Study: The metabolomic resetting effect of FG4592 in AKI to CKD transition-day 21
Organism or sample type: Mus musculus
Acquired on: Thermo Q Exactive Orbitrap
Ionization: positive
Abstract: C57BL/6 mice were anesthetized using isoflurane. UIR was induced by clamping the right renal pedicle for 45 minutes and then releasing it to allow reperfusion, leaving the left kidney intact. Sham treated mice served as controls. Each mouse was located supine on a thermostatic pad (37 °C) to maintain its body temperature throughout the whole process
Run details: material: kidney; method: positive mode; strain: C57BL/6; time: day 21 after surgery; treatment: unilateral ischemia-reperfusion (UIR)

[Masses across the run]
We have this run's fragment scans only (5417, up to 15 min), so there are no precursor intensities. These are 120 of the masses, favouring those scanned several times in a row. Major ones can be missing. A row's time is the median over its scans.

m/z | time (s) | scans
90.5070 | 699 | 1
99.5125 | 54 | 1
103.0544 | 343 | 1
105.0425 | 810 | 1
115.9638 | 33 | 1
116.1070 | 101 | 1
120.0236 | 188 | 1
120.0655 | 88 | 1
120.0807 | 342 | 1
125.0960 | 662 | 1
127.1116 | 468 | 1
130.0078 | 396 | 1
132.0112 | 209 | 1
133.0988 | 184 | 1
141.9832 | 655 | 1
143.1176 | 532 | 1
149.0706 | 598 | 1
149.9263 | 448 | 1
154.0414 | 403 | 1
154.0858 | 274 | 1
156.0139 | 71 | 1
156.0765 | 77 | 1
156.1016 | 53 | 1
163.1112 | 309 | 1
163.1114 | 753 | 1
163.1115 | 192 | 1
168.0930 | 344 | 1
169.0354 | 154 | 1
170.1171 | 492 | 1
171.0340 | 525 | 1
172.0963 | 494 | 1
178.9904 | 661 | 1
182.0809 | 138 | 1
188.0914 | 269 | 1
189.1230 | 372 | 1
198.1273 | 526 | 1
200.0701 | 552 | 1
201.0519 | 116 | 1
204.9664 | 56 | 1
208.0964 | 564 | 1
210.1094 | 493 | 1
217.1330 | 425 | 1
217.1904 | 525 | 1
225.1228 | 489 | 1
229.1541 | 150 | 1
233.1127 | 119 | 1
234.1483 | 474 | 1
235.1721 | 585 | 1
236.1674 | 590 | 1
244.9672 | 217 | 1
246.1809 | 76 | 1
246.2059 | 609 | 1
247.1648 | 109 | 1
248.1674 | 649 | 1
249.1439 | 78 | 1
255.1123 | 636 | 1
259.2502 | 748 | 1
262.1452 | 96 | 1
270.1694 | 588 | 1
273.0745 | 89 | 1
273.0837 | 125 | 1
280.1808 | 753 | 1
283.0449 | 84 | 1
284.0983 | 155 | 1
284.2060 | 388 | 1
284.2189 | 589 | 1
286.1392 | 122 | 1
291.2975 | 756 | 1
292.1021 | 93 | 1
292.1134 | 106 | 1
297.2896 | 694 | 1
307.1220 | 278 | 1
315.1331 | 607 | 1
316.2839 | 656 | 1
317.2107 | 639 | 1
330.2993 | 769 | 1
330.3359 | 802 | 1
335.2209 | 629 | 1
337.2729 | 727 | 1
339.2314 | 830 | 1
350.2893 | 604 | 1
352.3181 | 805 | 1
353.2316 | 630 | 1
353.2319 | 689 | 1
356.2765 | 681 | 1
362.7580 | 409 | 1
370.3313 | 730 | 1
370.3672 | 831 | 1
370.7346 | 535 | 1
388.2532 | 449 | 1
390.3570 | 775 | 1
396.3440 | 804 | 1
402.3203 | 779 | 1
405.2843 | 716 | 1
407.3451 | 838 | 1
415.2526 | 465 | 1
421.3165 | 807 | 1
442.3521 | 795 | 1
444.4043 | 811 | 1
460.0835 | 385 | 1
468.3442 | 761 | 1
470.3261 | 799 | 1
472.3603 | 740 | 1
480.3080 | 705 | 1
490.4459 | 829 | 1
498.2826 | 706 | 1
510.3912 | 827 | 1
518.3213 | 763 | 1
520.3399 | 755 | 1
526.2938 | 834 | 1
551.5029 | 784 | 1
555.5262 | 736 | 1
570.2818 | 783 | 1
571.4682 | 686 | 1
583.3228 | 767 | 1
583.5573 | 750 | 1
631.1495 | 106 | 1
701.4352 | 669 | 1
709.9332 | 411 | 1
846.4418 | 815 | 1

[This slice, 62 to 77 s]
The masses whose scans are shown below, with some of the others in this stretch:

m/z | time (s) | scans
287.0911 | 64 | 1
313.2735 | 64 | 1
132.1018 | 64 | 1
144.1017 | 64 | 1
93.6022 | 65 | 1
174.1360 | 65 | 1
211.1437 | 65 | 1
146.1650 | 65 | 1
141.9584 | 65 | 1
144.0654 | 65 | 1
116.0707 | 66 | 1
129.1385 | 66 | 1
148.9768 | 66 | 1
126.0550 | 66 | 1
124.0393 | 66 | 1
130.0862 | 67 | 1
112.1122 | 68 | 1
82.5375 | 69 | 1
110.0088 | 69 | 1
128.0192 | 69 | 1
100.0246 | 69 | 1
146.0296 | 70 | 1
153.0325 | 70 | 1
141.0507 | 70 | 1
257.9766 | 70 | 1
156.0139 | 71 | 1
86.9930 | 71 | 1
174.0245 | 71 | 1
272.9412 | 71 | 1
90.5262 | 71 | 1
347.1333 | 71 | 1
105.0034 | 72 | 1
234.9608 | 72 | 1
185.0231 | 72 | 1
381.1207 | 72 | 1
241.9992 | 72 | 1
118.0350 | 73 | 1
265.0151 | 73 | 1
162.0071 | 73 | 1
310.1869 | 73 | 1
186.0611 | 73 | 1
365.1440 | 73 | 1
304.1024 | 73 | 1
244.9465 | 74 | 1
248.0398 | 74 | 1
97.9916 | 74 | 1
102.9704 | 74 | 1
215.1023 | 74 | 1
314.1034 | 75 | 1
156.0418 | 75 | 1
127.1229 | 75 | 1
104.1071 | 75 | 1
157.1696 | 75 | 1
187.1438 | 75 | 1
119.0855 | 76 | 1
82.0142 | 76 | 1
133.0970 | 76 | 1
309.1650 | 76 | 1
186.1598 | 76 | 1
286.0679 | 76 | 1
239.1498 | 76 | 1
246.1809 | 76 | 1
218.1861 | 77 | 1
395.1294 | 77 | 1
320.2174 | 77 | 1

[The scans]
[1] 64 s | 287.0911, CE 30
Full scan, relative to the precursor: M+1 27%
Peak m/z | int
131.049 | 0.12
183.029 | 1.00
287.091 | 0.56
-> C16H15O5+; most likely C16H14O5 as [M+H]+. No structure assigned.
Assigned peaks:
  131.049 C9H7O+
  183.029 C8H7O5+
  287.091 C16H15O5+ (precursor)

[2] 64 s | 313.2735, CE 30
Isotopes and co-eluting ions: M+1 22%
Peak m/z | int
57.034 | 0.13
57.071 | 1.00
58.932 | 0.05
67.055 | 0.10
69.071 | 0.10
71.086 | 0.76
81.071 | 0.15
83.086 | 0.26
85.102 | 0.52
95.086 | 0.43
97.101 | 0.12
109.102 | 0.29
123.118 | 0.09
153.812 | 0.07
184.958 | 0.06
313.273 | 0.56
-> [M+H-H2O]+ of MG 16:0, C19H38O4.
Assigned peaks:
  57.034 C3H5O+
  57.071 C4H9+
  67.055 C5H7+
  69.071 C5H9+
  71.086 C5H11+
  81.071 C6H9+
  83.086 C6H11+
  85.102 C6H13+
  95.086 C7H11+
  97.101 C7H13+
  109.102 C8H13+
  123.118 C9H15+
  313.273 C19H37O3+ (precursor)

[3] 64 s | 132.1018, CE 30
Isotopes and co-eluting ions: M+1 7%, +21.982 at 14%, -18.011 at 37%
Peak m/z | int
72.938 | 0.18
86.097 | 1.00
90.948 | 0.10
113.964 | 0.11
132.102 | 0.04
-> C6H14NO2+; most likely C6H13NO2 as [M+H]+. No structure assigned.
Assigned peaks:
  86.097 C5H12N+ loss of CH2O2
  132.102 C6H14NO2+ (precursor)
Chance of each structure for C6H13NO2 [M+H]+:
  Leucine, CC(C)CC(N)C(=O)O: 0.26
  Isoleucine, CCC(C)C(N)C(=O)O: 0.14
  none of these: 0.60

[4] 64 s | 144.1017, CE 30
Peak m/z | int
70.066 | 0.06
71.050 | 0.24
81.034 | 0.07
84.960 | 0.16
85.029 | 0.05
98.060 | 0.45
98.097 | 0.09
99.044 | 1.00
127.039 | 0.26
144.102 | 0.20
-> Composition C7H14NO2+; not identified further.
Assigned peaks:
  70.066 C4H8N+ loss of C3H6O2
  71.050 C4H7O+ loss of C3H7NO
  81.034 C5H5O+
  85.029 C4H5O2+ loss of C3H9N
  98.060 C5H8NO+ loss of C2H6O
  98.097 C6H12N+ loss of CH2O2
  99.044 C5H7O2+ loss of C2H7N
  144.102 C7H14NO2+ (precursor)

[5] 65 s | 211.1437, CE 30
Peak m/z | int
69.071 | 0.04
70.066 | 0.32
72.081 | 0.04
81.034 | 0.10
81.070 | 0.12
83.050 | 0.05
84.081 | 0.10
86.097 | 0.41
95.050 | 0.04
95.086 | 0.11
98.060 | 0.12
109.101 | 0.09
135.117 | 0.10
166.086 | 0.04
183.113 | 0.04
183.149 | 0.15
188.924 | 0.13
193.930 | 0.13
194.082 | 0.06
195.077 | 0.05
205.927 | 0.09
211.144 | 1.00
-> C11H19N2O2+; most likely C11H18N2O2 as [M+H]+. No structure assigned.
Assigned peaks:
  69.071 C5H9+
  70.066 C4H8N+
  72.081 C4H10N+
  81.034 C5H5O+
  81.070 C6H9+
  83.050 C5H7O+
  84.081 C5H10N+
  86.097 C5H12N+
  95.050 C6H7O+
  95.086 C7H11+
  98.060 C5H8NO+
  109.101 C8H13+
  135.117 C10H15+ loss of CH4N2O2
  166.086 C9H12NO2+ loss of C2H7N
  183.113 C9H15N2O2+ loss of C2H4
  183.149 C10H19N2O+ loss of CO
  211.144 C11H19N2O2+ (precursor)
Chance of each structure for C11H18N2O2 [M+H]+:
  Cyclo(proline-leucine), CC(C)CC1NC(=O)C2CCCN2C1=O: 0.46
  none of these: 0.54

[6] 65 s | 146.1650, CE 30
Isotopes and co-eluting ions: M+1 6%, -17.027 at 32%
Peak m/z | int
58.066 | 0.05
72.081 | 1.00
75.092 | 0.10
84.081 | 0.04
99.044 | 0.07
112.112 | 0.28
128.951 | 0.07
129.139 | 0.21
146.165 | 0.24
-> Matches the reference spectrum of spermidine. Formula C7H19N3, ion [M+H]+, structure NCCCCNCCCN.
Assigned peaks:
  58.066 C3H8N+ loss of C4H12N2
  72.081 C4H10N+ loss of C3H10N2
  75.092 C3H11N2+ loss of C4H9N
  129.139 C7H17N2+ loss of NH3
  146.165 C7H20N3+ (precursor)

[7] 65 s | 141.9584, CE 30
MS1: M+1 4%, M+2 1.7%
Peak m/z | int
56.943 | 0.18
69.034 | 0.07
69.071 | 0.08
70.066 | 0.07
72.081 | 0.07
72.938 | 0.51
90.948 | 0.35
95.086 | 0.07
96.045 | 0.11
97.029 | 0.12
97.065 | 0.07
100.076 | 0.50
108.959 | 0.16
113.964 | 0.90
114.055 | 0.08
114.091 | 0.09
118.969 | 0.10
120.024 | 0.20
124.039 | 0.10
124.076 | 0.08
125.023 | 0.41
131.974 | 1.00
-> Probably not a sample metabolite as such: iron adduct ion, FeC3H4NO2+.

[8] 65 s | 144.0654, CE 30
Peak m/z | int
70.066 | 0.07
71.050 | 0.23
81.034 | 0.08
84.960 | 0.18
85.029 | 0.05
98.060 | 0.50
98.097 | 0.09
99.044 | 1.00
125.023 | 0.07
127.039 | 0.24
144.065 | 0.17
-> Composition C6H10NO3+; not identified further.
Assigned peaks:
  71.050 C4H7O+ loss of C2H3NO2
  81.034 C5H5O+ loss of CH5NO2
  85.029 C4H5O2+ loss of C2H5NO
  99.044 C5H7O2+ loss of CH3NO
  127.039 C6H7O3+ loss of NH3
  144.065 C6H10NO3+ (precursor)

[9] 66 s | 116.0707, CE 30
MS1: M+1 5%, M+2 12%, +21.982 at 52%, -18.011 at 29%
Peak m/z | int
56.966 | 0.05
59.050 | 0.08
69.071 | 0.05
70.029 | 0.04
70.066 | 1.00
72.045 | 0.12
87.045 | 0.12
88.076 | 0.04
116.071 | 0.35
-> Composition C5H10NO2+; not identified further.
Assigned peaks:
  59.050 C3H7O+ loss of C2H3NO
  70.029 C3H4NO+ loss of C2H6O
  70.066 C4H8N+ loss of CH2O2
  72.045 C3H6NO+ loss of C2H4O
  87.045 C4H7O2+ loss of CH3N
  88.076 C4H10NO+ loss of CO
  116.071 C5H10NO2+ (precursor)

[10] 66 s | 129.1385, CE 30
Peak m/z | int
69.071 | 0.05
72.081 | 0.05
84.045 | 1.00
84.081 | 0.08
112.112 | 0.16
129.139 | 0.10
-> Elutes with scan 6, and together they fit one molecule, C7H19N3, as [M+H]+ there and [M+H-NH3]+ here. That would make the ion C7H17N2+.

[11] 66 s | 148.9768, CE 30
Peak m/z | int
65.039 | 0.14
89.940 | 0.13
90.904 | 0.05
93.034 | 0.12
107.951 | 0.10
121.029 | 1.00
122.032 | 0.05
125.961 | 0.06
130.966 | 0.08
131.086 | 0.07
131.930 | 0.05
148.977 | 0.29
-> Likely inorganic or metal-containing ion. A better scan would help confirm this. The spectrum may be mixed.

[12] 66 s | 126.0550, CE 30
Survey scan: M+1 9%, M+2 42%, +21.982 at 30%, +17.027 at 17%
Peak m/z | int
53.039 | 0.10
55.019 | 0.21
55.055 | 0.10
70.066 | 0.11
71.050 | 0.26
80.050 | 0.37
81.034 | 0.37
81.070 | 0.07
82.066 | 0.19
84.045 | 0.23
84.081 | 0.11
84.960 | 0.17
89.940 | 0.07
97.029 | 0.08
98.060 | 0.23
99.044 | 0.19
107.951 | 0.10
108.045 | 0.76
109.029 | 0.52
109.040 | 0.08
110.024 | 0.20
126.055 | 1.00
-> Composition C6H8NO2+; not identified further.
Assigned peaks:
  53.039 C4H5+ loss of C2H3NO2
  55.019 C3H3O+ loss of C3H5NO
  55.055 C4H7+ loss of C2HNO2
  70.066 C4H8N+ loss of C2O2
  71.050 C4H7O+ loss of C2HNO
  80.050 C5H6N+ loss of CH2O2
  81.034 C5H5O+ loss of CH3NO
  82.066 C5H8N+ loss of CO2
  84.045 C4H6NO+ loss of C2H2O
  97.029 C5H5O2+ loss of CH3N
  98.060 C5H8NO+ loss of CO
  99.044 C5H7O2+ loss of HCN
  108.045 C6H6NO+ loss of H2O
  109.029 C6H5O2+ loss of NH3
  110.024 C5H4NO2+ loss of CH4
  126.055 C6H8NO2+ (precursor)

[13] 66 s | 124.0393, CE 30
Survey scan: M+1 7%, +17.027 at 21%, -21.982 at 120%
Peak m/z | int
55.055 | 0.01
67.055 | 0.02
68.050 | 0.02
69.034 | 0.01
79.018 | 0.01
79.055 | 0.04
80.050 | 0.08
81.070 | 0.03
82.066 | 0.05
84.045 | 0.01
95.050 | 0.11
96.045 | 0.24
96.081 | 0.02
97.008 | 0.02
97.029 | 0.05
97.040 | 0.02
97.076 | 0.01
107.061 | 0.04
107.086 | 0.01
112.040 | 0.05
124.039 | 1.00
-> Composition C6H6NO2+; not identified further.
Assigned peaks:
  68.050 C4H6N+ loss of C2O2
  69.034 C4H5O+ loss of C2HNO
  79.018 C5H3O+ loss of CH3NO
  80.050 C5H6N+ loss of CO2
  96.045 C5H6NO+ loss of CO
  97.029 C5H5O2+ loss of HCN
  124.039 C6H6NO2+ (precursor)

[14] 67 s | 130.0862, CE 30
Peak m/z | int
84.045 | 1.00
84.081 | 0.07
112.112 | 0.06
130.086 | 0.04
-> Composition C6H12NO2+; not identified further.
Assigned peaks:
  84.045 C4H6NO+ loss of C2H6O
  84.081 C5H10N+ loss of CH2O2
  130.086 C6H12NO2+ (precursor)

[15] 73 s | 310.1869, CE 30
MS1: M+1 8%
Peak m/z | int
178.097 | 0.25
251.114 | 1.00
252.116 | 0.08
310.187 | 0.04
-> Losses from the precursor: C3H9N to 251.114.

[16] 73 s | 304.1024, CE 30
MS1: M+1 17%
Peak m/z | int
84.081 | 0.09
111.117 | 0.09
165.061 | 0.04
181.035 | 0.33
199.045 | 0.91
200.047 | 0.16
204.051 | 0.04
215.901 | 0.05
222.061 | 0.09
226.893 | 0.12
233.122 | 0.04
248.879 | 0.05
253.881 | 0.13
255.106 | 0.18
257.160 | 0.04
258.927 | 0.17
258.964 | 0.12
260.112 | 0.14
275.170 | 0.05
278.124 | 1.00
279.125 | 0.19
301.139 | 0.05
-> Small ions: 84.081 C5H10N+.

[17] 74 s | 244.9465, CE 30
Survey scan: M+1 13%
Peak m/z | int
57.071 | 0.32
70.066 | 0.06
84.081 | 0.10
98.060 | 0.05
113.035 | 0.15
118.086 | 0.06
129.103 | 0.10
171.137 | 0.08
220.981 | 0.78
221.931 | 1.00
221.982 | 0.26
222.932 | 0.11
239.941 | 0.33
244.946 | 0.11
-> Likely inorganic or metal-containing ion. A better scan would help confirm this.

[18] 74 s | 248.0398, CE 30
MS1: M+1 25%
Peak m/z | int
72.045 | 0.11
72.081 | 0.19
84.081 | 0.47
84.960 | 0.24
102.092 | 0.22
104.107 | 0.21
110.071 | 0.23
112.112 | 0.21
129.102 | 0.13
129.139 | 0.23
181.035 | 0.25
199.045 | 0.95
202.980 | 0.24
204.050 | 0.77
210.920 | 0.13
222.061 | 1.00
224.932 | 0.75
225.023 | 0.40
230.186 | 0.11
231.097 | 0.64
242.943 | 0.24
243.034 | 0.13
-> Losses from the precursor: CO2 to 204.050. Small ions: 72.045 C3H6NO+.

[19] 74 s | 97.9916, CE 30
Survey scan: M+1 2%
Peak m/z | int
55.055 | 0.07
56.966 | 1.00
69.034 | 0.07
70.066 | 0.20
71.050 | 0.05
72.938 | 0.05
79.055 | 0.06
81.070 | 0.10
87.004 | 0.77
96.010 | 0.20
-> Probably not a sample metabolite as such: magnesium adduct ion, MgC2H4NS+.

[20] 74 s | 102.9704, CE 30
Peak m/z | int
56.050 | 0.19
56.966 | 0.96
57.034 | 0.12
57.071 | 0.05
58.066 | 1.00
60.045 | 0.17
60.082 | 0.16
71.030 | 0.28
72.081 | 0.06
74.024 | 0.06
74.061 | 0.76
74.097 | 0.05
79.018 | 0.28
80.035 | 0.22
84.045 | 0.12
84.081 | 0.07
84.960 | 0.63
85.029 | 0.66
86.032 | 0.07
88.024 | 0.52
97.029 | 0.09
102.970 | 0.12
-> Losses from the precursor: H2O to 84.960, CH2O2 to 56.966. The spectrum may be mixed.

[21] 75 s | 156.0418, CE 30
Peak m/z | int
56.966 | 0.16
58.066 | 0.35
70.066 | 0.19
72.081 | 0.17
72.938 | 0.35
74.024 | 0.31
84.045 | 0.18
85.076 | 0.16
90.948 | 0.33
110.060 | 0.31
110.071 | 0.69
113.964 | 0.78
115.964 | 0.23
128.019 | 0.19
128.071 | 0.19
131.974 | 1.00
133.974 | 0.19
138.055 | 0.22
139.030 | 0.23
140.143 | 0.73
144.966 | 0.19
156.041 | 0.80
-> Tentative composition C3H11NO4P+. This spectrum alone may not be enough to confirm it. Much of the strong signal is not assigned to this ion. The spectrum may be mixed.

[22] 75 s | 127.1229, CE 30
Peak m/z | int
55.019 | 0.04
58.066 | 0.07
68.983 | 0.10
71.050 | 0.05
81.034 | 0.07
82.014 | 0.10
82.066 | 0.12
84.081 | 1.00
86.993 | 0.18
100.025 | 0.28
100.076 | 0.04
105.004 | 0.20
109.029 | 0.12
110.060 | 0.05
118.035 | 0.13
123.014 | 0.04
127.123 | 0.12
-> Tentative composition C7H15N2+. Another ion of the same compound would help confirm this. The spectrum may be mixed.
Assigned peaks:
  58.066 C3H8N+ loss of C4H7N
  82.066 C5H8N+ loss of C2H7N
  84.081 C5H10N+ loss of C2H5N
  127.123 C7H15N2+ (precursor)

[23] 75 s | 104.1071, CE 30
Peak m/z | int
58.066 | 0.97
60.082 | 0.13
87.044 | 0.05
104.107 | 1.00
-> Composition C5H14NO+; not identified further. Likely class: Organonitrogen compounds.
Assigned peaks:
  58.066 C3H8N+ loss of C2H6O
  60.082 C3H10N+ loss of C2H4O
  104.107 C5H14NO+ (precursor)

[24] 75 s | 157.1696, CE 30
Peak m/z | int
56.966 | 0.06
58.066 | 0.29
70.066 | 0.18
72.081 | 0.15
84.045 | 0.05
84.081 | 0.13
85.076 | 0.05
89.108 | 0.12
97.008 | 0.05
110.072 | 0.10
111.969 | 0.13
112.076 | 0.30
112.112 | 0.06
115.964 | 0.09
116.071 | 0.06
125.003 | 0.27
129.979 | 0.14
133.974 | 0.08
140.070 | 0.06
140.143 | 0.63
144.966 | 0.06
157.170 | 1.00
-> C9H21N2+; most likely C9H20N2 as [M+H]+. No structure assigned. The spectrum may be mixed.
Assigned peaks:
  58.066 C3H8N+ loss of C6H13N
  70.066 C4H8N+ loss of C5H13N
  72.081 C4H10N+ loss of C5H11N
  84.081 C5H10N+ loss of C4H11N
  85.076 C4H9N2+ loss of C5H12
  89.108 C4H13N2+ loss of C5H8
  112.112 C7H14N+ loss of C2H7N
  140.143 C9H18N+ loss of NH3
  157.170 C9H21N2+ (precursor)

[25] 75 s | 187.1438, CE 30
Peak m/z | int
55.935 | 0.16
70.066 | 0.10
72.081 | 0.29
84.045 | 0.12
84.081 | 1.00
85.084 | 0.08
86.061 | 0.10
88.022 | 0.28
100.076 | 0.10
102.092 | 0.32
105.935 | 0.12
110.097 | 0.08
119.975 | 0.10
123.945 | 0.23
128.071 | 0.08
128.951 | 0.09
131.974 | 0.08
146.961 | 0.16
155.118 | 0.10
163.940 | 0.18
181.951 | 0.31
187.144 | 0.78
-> Composition C9H19N2O2+; not identified further.
Assigned peaks:
  70.066 C4H8N+
  72.081 C4H10N+
  84.045 C4H6NO+
  84.081 C5H10N+
  86.061 C4H8NO+
  100.076 C5H10NO+ loss of C4H9NO
  102.092 C5H12NO+ loss of C4H7NO
  110.097 C7H12N+ loss of C2H7NO2
  128.071 C6H10NO2+ loss of C3H9N
  155.118 C8H15N2O+ loss of CH4O
  187.144 C9H19N2O2+ (precursor)

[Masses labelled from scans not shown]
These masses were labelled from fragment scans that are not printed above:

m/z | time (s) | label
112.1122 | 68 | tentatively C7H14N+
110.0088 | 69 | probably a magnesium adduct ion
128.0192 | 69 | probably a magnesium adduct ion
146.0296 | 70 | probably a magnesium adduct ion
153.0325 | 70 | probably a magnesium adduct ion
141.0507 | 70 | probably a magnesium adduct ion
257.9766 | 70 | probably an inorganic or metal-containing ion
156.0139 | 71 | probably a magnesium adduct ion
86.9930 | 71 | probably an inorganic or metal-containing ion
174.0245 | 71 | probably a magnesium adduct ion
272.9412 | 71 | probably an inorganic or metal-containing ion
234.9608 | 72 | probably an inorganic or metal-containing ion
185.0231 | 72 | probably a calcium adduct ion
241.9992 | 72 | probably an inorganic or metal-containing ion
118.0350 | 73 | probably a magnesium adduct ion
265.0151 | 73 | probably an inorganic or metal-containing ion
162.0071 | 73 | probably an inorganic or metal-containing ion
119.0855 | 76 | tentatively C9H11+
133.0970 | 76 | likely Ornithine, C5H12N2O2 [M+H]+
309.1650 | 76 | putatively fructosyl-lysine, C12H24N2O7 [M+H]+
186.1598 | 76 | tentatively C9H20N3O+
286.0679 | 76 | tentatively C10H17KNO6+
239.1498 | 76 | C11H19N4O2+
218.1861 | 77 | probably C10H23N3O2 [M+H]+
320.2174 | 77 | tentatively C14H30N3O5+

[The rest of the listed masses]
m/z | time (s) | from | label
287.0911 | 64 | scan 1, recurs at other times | probably C16H14O5 [M+H]+ (perhaps background, or a peak's tail)
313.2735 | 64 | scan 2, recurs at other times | MG 16:0, C19H38O4 [M+H-H2O]+ (perhaps background, or a peak's tail)
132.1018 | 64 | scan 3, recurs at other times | probably C6H13NO2 [M+H]+ (perhaps background, or a peak's tail)
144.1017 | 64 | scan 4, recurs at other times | C7H14NO2+ (perhaps background, or a peak's tail)
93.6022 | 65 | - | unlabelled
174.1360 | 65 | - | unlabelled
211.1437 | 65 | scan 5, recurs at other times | probably C11H18N2O2 [M+H]+ (perhaps background, or a peak's tail)
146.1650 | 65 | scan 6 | putatively spermidine, C7H19N3 [M+H]+
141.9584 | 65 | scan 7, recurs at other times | probably an iron adduct ion (perhaps background, or a peak's tail)
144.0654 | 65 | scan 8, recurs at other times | C6H10NO3+ (perhaps background, or a peak's tail)
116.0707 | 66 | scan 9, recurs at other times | C5H10NO2+ (perhaps background, or a peak's tail)
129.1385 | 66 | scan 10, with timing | probably [M+H-NH3]+ of the molecule that gives 146.1650 (putatively spermidine)
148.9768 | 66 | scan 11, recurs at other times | probably an inorganic or metal-containing ion (perhaps background, or a peak's tail)
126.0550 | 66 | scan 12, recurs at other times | C6H8NO2+ (perhaps background, or a peak's tail)
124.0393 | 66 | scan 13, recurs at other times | C6H6NO2+ (perhaps background, or a peak's tail)
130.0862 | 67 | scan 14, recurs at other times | C6H12NO2+ (perhaps background, or a peak's tail)
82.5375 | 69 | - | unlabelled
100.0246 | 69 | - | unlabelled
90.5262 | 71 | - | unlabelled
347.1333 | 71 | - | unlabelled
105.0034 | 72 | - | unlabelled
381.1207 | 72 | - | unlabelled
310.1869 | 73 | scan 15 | unlabelled
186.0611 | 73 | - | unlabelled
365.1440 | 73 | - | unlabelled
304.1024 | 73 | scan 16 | unlabelled
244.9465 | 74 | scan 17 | probably an inorganic or metal-containing ion
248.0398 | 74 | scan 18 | unlabelled
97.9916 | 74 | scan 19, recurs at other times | probably a magnesium adduct ion (perhaps background, or a peak's tail)
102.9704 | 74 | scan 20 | unlabelled
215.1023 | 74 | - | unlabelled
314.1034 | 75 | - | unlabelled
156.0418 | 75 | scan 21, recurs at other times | tentatively C3H11NO4P+ (the spectrum may be mixed) (perhaps background, or a peak's tail)
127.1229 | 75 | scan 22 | tentatively C7H15N2+ (the spectrum may be mixed)
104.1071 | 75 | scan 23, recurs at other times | C5H14NO+ (perhaps background, or a peak's tail)
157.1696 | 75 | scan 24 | probably C9H20N2 [M+H]+ (the spectrum may be mixed)
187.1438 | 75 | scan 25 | C9H19N2O2+
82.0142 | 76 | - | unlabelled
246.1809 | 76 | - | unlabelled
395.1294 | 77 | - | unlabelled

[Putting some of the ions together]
- At 65 s, 2 masses probably come from one molecule, putatively spermidine (C7H19N3): 146.1650 [M+H]+ and 129.1385 [M+H-NH3]+.